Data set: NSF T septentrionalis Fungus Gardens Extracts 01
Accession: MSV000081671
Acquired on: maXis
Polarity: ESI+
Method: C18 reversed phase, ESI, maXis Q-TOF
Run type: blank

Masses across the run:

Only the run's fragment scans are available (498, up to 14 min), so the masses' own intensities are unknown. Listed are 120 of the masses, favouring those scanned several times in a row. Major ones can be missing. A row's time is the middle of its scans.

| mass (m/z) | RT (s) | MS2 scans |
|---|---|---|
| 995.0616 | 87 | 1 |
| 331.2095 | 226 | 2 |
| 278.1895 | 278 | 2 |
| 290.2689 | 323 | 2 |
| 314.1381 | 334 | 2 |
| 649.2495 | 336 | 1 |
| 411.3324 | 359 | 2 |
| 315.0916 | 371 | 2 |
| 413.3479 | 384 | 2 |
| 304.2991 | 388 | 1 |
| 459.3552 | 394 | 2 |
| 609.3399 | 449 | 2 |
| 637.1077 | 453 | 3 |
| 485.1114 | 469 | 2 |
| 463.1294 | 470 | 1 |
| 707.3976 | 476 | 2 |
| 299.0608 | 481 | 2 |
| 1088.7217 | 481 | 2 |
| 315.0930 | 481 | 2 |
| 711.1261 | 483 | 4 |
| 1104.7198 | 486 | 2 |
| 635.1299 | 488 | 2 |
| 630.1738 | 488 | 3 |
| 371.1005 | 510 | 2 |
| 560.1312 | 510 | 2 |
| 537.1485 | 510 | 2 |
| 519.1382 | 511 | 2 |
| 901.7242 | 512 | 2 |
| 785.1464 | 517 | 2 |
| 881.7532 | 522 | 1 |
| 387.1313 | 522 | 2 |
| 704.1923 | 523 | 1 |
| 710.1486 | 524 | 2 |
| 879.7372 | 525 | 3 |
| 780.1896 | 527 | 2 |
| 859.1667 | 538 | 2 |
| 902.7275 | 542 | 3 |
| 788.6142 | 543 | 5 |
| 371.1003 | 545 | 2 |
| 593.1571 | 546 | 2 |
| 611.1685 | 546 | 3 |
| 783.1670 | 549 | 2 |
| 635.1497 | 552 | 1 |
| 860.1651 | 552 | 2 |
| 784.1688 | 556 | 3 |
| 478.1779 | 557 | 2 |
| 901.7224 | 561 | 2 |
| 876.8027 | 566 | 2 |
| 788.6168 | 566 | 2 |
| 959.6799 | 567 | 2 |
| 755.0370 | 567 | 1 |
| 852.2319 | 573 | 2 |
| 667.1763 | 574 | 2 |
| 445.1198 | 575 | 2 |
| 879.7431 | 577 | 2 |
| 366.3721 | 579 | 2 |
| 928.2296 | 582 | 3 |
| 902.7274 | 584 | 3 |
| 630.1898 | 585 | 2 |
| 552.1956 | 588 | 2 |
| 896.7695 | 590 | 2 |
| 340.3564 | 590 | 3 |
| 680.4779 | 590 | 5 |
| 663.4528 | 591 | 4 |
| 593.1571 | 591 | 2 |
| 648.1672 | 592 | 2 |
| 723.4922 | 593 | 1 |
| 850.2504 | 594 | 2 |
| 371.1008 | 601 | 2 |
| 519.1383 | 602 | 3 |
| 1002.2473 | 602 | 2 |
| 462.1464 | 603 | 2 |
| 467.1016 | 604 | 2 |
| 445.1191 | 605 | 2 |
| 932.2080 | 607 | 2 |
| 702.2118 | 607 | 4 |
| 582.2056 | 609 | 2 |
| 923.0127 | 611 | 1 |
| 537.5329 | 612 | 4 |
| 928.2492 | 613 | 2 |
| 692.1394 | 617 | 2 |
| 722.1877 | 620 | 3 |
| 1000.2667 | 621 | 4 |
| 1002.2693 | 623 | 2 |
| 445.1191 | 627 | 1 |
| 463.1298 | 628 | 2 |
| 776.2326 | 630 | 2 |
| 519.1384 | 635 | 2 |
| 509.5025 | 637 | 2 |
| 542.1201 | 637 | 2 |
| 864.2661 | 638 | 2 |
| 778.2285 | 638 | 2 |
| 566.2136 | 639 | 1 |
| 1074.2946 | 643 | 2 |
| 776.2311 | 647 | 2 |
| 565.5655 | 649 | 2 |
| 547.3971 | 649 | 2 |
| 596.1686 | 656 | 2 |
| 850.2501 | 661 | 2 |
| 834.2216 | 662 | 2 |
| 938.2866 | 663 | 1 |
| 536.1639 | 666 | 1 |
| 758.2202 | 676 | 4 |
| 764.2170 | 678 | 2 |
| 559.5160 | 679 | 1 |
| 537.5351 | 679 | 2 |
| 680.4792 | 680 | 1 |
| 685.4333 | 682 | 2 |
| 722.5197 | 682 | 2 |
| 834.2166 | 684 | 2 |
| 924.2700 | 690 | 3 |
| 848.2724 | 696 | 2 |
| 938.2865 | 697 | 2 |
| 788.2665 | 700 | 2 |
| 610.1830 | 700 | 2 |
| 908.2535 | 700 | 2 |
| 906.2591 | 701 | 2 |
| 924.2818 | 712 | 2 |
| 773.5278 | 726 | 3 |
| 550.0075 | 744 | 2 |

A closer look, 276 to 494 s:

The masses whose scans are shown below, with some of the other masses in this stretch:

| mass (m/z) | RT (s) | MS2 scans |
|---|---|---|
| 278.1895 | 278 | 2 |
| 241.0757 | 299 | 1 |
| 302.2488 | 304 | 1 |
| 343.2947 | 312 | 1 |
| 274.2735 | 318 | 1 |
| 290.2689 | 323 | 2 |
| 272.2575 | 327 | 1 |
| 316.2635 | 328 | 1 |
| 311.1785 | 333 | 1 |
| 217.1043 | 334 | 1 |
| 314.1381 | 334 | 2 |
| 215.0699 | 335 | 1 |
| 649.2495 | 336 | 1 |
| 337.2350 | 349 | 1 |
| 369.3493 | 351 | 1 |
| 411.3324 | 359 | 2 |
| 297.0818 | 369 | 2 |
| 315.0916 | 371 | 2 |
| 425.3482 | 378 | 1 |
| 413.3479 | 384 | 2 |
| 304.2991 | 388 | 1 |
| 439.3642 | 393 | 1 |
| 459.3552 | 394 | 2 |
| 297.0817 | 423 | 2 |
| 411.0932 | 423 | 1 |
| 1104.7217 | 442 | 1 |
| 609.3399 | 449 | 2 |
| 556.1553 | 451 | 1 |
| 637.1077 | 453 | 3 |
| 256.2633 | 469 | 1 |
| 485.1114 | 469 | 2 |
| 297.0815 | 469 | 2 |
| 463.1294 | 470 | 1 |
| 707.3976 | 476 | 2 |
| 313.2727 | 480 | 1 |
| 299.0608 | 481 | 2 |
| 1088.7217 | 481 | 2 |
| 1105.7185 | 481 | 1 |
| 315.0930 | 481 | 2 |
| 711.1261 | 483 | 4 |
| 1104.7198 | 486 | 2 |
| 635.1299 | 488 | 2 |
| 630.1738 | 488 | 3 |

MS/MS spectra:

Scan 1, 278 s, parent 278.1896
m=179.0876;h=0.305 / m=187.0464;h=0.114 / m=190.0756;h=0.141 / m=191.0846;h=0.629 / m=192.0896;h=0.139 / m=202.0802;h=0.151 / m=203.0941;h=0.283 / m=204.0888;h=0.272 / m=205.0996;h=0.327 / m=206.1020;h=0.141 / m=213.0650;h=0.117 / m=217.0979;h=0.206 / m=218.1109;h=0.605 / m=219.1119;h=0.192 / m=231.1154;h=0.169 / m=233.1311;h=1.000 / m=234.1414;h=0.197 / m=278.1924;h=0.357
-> Composition C20H24N+; not identified further. This scan alone may not settle the call.

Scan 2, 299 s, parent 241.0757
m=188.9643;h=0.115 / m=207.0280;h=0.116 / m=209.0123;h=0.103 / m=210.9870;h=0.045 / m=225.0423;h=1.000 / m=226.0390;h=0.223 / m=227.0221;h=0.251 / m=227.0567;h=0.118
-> Reads as siloxane background ion. (p = 0.95)

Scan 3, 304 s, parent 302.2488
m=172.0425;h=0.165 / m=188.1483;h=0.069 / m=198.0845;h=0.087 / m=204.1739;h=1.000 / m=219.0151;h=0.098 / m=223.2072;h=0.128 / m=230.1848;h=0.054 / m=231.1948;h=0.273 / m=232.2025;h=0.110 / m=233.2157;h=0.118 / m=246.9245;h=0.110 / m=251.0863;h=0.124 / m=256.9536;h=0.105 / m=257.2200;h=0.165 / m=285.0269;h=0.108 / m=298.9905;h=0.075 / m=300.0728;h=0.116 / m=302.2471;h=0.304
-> Composition C20H32NO+; not identified further. This scan alone may not settle the call.

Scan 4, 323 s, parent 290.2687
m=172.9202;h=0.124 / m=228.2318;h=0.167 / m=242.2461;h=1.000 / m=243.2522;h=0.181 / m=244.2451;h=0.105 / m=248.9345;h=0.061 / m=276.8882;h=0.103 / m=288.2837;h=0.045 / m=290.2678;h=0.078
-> Tentative composition C16H36NO3+. This scan alone may not settle the call.

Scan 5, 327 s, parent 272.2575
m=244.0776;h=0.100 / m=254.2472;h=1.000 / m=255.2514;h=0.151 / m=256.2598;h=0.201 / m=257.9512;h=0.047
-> Tentative composition C16H34NO2+. This scan alone may not settle the call. (p = 0.88).
Peak formulas, by exact mass:
254.2472 = C16H32NO+ (H2O lost)

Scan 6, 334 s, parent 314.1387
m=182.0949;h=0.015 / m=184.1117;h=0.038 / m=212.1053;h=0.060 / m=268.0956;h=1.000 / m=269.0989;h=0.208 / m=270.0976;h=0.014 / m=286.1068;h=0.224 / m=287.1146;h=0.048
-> Composition C18H20NO4+; not identified further. (p = 1.00). Class: Coumarins and derivatives.
Peak formulas, by exact mass:
268.0956 = C16H14NO3+ (C2H6O lost)
286.1068 = C16H16NO4+ (C2H4 lost)

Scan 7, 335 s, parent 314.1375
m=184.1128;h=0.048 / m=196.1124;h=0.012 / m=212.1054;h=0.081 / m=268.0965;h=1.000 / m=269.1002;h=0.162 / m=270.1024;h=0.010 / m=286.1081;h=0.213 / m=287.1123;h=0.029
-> [M+H]+ of C18H19NO4, probably Coumarin 314, CCOC(=O)c1cc2cc3c4c(c2oc1=O)CCCN4CCC3. (p = 0.90). Class: Coumarins and derivatives.
Peak formulas, by exact mass:
184.1128 = C13H14N+
268.0965 = C16H14NO3+ (C2H6O lost)
286.1081 = C16H16NO4+ (C2H4 lost)
Chance of each structure for C18H19NO4 [M+H]+:
Coumarin 314, CCOC(=O)c1cc2cc3c4c(c2oc1=O)CCCN4CCC3 0.90
not listed 0.10

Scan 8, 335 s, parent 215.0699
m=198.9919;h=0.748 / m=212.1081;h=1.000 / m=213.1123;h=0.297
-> Tentative composition C13H11O3+. Much of the strong signal is not assigned to this ion.

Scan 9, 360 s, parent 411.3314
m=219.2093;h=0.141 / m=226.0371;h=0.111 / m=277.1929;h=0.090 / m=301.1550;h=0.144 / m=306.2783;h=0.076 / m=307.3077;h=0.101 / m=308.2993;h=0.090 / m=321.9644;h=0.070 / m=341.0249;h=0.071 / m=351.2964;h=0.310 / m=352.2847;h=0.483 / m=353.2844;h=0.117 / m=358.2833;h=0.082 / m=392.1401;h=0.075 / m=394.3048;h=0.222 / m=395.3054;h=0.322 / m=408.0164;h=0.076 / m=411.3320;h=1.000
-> Tentative composition C22H43N4O3+. This scan alone may not settle the call.

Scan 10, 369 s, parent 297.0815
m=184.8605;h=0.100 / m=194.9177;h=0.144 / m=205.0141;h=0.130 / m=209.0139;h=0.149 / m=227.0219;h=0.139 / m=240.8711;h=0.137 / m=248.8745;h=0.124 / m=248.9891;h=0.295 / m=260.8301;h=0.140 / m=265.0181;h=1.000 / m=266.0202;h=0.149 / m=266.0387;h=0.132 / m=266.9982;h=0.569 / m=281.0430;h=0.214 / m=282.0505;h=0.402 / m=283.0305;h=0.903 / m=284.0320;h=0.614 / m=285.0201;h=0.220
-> Reads as siloxane background ion. This scan alone may not settle the call. (p = 0.93)

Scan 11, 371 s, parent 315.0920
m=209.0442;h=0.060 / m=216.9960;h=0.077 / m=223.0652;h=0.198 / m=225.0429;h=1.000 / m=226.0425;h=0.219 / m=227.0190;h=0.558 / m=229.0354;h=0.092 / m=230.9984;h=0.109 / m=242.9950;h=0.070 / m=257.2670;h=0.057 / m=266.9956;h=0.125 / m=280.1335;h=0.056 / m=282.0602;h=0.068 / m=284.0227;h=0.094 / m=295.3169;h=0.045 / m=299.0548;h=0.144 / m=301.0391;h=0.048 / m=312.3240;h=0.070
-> Reads as siloxane background ion. This scan alone may not settle the call. (p = 0.93)

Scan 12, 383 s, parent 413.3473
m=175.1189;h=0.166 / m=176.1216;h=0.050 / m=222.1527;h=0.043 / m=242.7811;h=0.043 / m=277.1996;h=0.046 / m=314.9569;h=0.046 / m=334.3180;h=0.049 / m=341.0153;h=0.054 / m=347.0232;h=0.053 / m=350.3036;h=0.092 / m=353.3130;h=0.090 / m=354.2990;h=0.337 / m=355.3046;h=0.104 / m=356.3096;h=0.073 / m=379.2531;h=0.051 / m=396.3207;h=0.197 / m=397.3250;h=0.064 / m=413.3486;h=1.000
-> Likely formula C22H44N4O3 ([M+H]+, ion C22H45N4O3+).

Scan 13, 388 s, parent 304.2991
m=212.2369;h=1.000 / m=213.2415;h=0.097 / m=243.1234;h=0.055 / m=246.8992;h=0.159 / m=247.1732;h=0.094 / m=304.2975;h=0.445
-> Composition C21H38N+; not identified further. (p = 1.00). Class: Benzene and substituted derivatives.
Peak formulas, by exact mass:
212.2369 = C14H30N+ (C7H8 lost)
304.2975 = C21H38N+ (precursor)

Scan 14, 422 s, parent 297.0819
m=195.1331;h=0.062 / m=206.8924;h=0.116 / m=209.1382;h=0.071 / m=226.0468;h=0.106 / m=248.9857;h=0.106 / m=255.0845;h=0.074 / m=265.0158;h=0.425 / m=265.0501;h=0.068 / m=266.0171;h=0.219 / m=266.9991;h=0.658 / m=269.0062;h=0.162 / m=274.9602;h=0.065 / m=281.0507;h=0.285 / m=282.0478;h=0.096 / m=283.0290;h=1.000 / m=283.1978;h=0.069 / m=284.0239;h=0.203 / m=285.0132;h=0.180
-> Reads as siloxane background ion. (p = 0.95)

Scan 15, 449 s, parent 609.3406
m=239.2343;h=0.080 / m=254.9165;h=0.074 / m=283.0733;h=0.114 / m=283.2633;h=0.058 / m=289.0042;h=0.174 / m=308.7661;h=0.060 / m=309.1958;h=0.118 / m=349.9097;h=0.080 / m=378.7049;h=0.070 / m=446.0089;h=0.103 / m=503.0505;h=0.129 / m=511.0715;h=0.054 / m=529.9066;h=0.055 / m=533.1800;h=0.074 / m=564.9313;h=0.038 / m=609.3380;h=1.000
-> Tentative composition C34H50NaO8+. This ion alone may not settle the call.

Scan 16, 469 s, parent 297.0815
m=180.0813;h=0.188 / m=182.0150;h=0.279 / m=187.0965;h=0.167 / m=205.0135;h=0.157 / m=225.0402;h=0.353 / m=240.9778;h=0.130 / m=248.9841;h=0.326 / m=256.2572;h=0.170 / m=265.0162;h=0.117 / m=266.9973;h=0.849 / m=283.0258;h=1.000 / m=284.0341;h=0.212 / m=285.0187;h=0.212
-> Reads as siloxane background ion. This scan alone may not settle the call. (p = 0.93)

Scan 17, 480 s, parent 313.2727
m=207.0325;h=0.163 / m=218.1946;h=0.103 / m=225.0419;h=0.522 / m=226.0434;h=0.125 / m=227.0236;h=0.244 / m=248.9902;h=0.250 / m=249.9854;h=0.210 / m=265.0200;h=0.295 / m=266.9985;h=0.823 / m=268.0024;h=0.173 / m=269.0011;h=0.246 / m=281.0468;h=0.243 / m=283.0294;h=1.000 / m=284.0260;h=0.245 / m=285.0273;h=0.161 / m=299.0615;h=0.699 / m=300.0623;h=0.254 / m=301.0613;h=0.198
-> Reads as siloxane background ion. (p = 0.95)

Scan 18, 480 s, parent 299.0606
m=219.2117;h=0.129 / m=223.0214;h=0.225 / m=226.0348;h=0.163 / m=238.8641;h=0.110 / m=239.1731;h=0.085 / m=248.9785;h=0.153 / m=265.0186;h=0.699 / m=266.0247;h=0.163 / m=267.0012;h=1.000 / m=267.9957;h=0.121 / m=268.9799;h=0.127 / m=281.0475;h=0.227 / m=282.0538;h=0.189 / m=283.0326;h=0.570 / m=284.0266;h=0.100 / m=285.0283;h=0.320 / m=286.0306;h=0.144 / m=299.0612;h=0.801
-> Reads as metal adduct ion. This scan alone may not settle the call. (p = 0.73)

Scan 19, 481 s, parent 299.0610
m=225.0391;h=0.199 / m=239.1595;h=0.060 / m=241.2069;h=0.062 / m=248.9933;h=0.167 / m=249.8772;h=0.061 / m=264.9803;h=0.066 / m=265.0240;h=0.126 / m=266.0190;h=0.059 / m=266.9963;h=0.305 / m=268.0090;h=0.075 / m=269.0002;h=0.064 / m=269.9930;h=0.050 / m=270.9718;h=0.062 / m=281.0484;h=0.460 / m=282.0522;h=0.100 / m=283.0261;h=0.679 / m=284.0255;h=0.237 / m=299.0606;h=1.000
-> Reads as metal adduct ion. This scan alone may not settle the call. (p = 0.73)

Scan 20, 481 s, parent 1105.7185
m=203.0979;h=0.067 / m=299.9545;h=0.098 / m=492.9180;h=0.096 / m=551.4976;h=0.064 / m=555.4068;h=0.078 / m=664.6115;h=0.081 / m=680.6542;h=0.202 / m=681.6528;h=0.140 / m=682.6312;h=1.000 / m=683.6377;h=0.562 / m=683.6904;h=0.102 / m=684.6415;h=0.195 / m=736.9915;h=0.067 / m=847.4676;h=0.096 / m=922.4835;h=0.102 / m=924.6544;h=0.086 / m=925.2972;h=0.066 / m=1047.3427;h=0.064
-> Tentative composition C54H107NO19P+. What was isolated is the M+1 isotope of that ion. (p = 0.72)

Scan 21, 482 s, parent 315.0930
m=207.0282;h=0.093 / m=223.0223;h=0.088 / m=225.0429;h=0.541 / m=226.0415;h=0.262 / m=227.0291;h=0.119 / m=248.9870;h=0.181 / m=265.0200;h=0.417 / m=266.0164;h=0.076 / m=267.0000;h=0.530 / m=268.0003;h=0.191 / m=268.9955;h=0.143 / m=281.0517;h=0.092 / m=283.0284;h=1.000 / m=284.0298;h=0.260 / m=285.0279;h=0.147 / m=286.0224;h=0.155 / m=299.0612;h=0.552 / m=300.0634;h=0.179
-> Reads as siloxane background ion. (p = 0.95)

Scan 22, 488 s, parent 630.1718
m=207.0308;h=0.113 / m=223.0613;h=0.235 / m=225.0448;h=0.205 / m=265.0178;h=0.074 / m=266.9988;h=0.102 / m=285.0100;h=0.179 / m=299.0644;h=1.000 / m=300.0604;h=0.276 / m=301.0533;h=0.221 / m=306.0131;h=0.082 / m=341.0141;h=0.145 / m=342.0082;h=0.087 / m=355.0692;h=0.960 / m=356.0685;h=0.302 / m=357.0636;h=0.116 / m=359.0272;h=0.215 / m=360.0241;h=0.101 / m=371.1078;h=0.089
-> Reads as siloxane background ion. (p = 0.95)

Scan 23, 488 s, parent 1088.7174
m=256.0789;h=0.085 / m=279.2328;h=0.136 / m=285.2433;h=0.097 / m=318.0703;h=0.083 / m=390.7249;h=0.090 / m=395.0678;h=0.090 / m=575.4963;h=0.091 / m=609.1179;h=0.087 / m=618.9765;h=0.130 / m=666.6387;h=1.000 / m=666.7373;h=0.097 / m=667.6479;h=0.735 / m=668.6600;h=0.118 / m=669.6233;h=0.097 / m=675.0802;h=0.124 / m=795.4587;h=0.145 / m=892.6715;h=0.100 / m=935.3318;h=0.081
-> Tentative composition C54H107NO18P+. This scan alone may not settle the call. (p = 0.72).
Peak formulas, by exact mass:
279.2328 = C18H31O2+
285.2433 = C17H33O3+
666.6387 = C42H84NO4+
892.6715 = C48H94NO13+
Chance of each structure for C54H106NO18P [M+H]+:
MIPC t18:0/24:0, CCCCCCCCCCCCCCCCCCCCCCC(O)C(=O)NC(COP(=O)(O)OC1C(O)C(O)C(O)C(O)C1OC1OC(CO)C(O)C(O)C1O)C(O)C(O)CCCCCCCCCCCCCC 0.13
MIPC t20:0/22:0, CCCCCCCCCCCCCCCCCCCCC(O)C(=O)NC(COP(=O)(O)OC1C(O)C(O)C(O)C(O)C1OC1OC(CO)C(O)C(O)C1O)C(O)C(O)CCCCCCCCCCCCCCCC 0.08
not listed 0.79

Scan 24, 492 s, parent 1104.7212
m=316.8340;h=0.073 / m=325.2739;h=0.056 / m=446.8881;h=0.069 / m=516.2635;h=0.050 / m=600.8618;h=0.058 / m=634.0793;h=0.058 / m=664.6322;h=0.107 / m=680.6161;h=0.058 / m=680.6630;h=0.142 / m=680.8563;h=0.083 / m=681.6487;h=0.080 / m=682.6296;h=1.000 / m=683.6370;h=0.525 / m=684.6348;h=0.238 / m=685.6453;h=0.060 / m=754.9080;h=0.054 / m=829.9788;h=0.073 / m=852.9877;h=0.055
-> Tentative composition C54H107NO19P+. This scan alone may not settle the call.

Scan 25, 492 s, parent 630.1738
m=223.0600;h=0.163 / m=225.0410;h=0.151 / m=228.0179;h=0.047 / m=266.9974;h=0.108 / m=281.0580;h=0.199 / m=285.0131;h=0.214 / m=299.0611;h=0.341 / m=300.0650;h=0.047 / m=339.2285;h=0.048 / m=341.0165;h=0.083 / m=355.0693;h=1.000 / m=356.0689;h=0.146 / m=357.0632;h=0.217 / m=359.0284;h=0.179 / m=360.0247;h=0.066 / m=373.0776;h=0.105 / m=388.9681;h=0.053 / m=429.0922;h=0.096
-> Reads as siloxane background ion. (p = 0.95)

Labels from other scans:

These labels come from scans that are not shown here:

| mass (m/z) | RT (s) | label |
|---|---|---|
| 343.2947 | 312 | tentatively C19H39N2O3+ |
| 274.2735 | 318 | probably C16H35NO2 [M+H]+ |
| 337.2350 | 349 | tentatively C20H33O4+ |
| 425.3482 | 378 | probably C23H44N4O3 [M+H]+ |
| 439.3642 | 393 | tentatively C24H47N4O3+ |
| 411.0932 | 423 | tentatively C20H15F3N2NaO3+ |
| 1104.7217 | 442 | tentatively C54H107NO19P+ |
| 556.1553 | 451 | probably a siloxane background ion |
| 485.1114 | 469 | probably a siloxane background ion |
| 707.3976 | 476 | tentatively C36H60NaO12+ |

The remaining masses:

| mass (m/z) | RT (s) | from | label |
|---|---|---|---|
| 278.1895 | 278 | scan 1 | probably C20H24N+ |
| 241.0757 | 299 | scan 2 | probably a siloxane background ion |
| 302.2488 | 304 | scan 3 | probably C20H32NO+ |
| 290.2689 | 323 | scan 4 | tentatively C16H36NO3+ |
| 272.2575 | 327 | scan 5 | tentatively C16H34NO2+ |
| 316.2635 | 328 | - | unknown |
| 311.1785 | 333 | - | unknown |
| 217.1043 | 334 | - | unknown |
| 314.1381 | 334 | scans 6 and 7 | likely Coumarin 314, C18H19NO4 [M+H]+, usually a lab contaminant |
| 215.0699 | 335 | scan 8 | tentatively C13H11O3+ (the spectrum may be mixed) |
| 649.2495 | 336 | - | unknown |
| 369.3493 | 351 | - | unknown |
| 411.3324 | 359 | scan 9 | tentatively C22H43N4O3+ |
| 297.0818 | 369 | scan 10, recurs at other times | probably a siloxane background ion (perhaps background, or a peak's tail) |
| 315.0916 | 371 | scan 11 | probably a siloxane background ion |
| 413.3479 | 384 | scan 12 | probably C22H44N4O3 [M+H]+ |
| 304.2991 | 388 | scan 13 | C21H38N+ |
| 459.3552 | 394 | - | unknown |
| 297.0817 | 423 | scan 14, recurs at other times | probably a siloxane background ion (perhaps background, or a peak's tail) |
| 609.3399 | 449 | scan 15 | tentatively C34H50NaO8+ |
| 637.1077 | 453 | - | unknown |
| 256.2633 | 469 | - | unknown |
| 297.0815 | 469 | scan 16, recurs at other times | probably a siloxane background ion (perhaps background, or a peak's tail) |
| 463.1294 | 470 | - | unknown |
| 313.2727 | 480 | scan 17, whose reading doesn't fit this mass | unknown |
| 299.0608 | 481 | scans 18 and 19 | probably a metal adduct ion |
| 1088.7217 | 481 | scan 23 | tentatively C54H107NO18P+ |
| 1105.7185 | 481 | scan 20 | perhaps an isotope peak of C54H107NO19P+ |
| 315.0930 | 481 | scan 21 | probably a siloxane background ion |
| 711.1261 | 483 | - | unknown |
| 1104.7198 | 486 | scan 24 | tentatively C54H107NO19P+ |
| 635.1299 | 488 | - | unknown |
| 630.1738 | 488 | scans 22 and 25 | probably a siloxane background ion |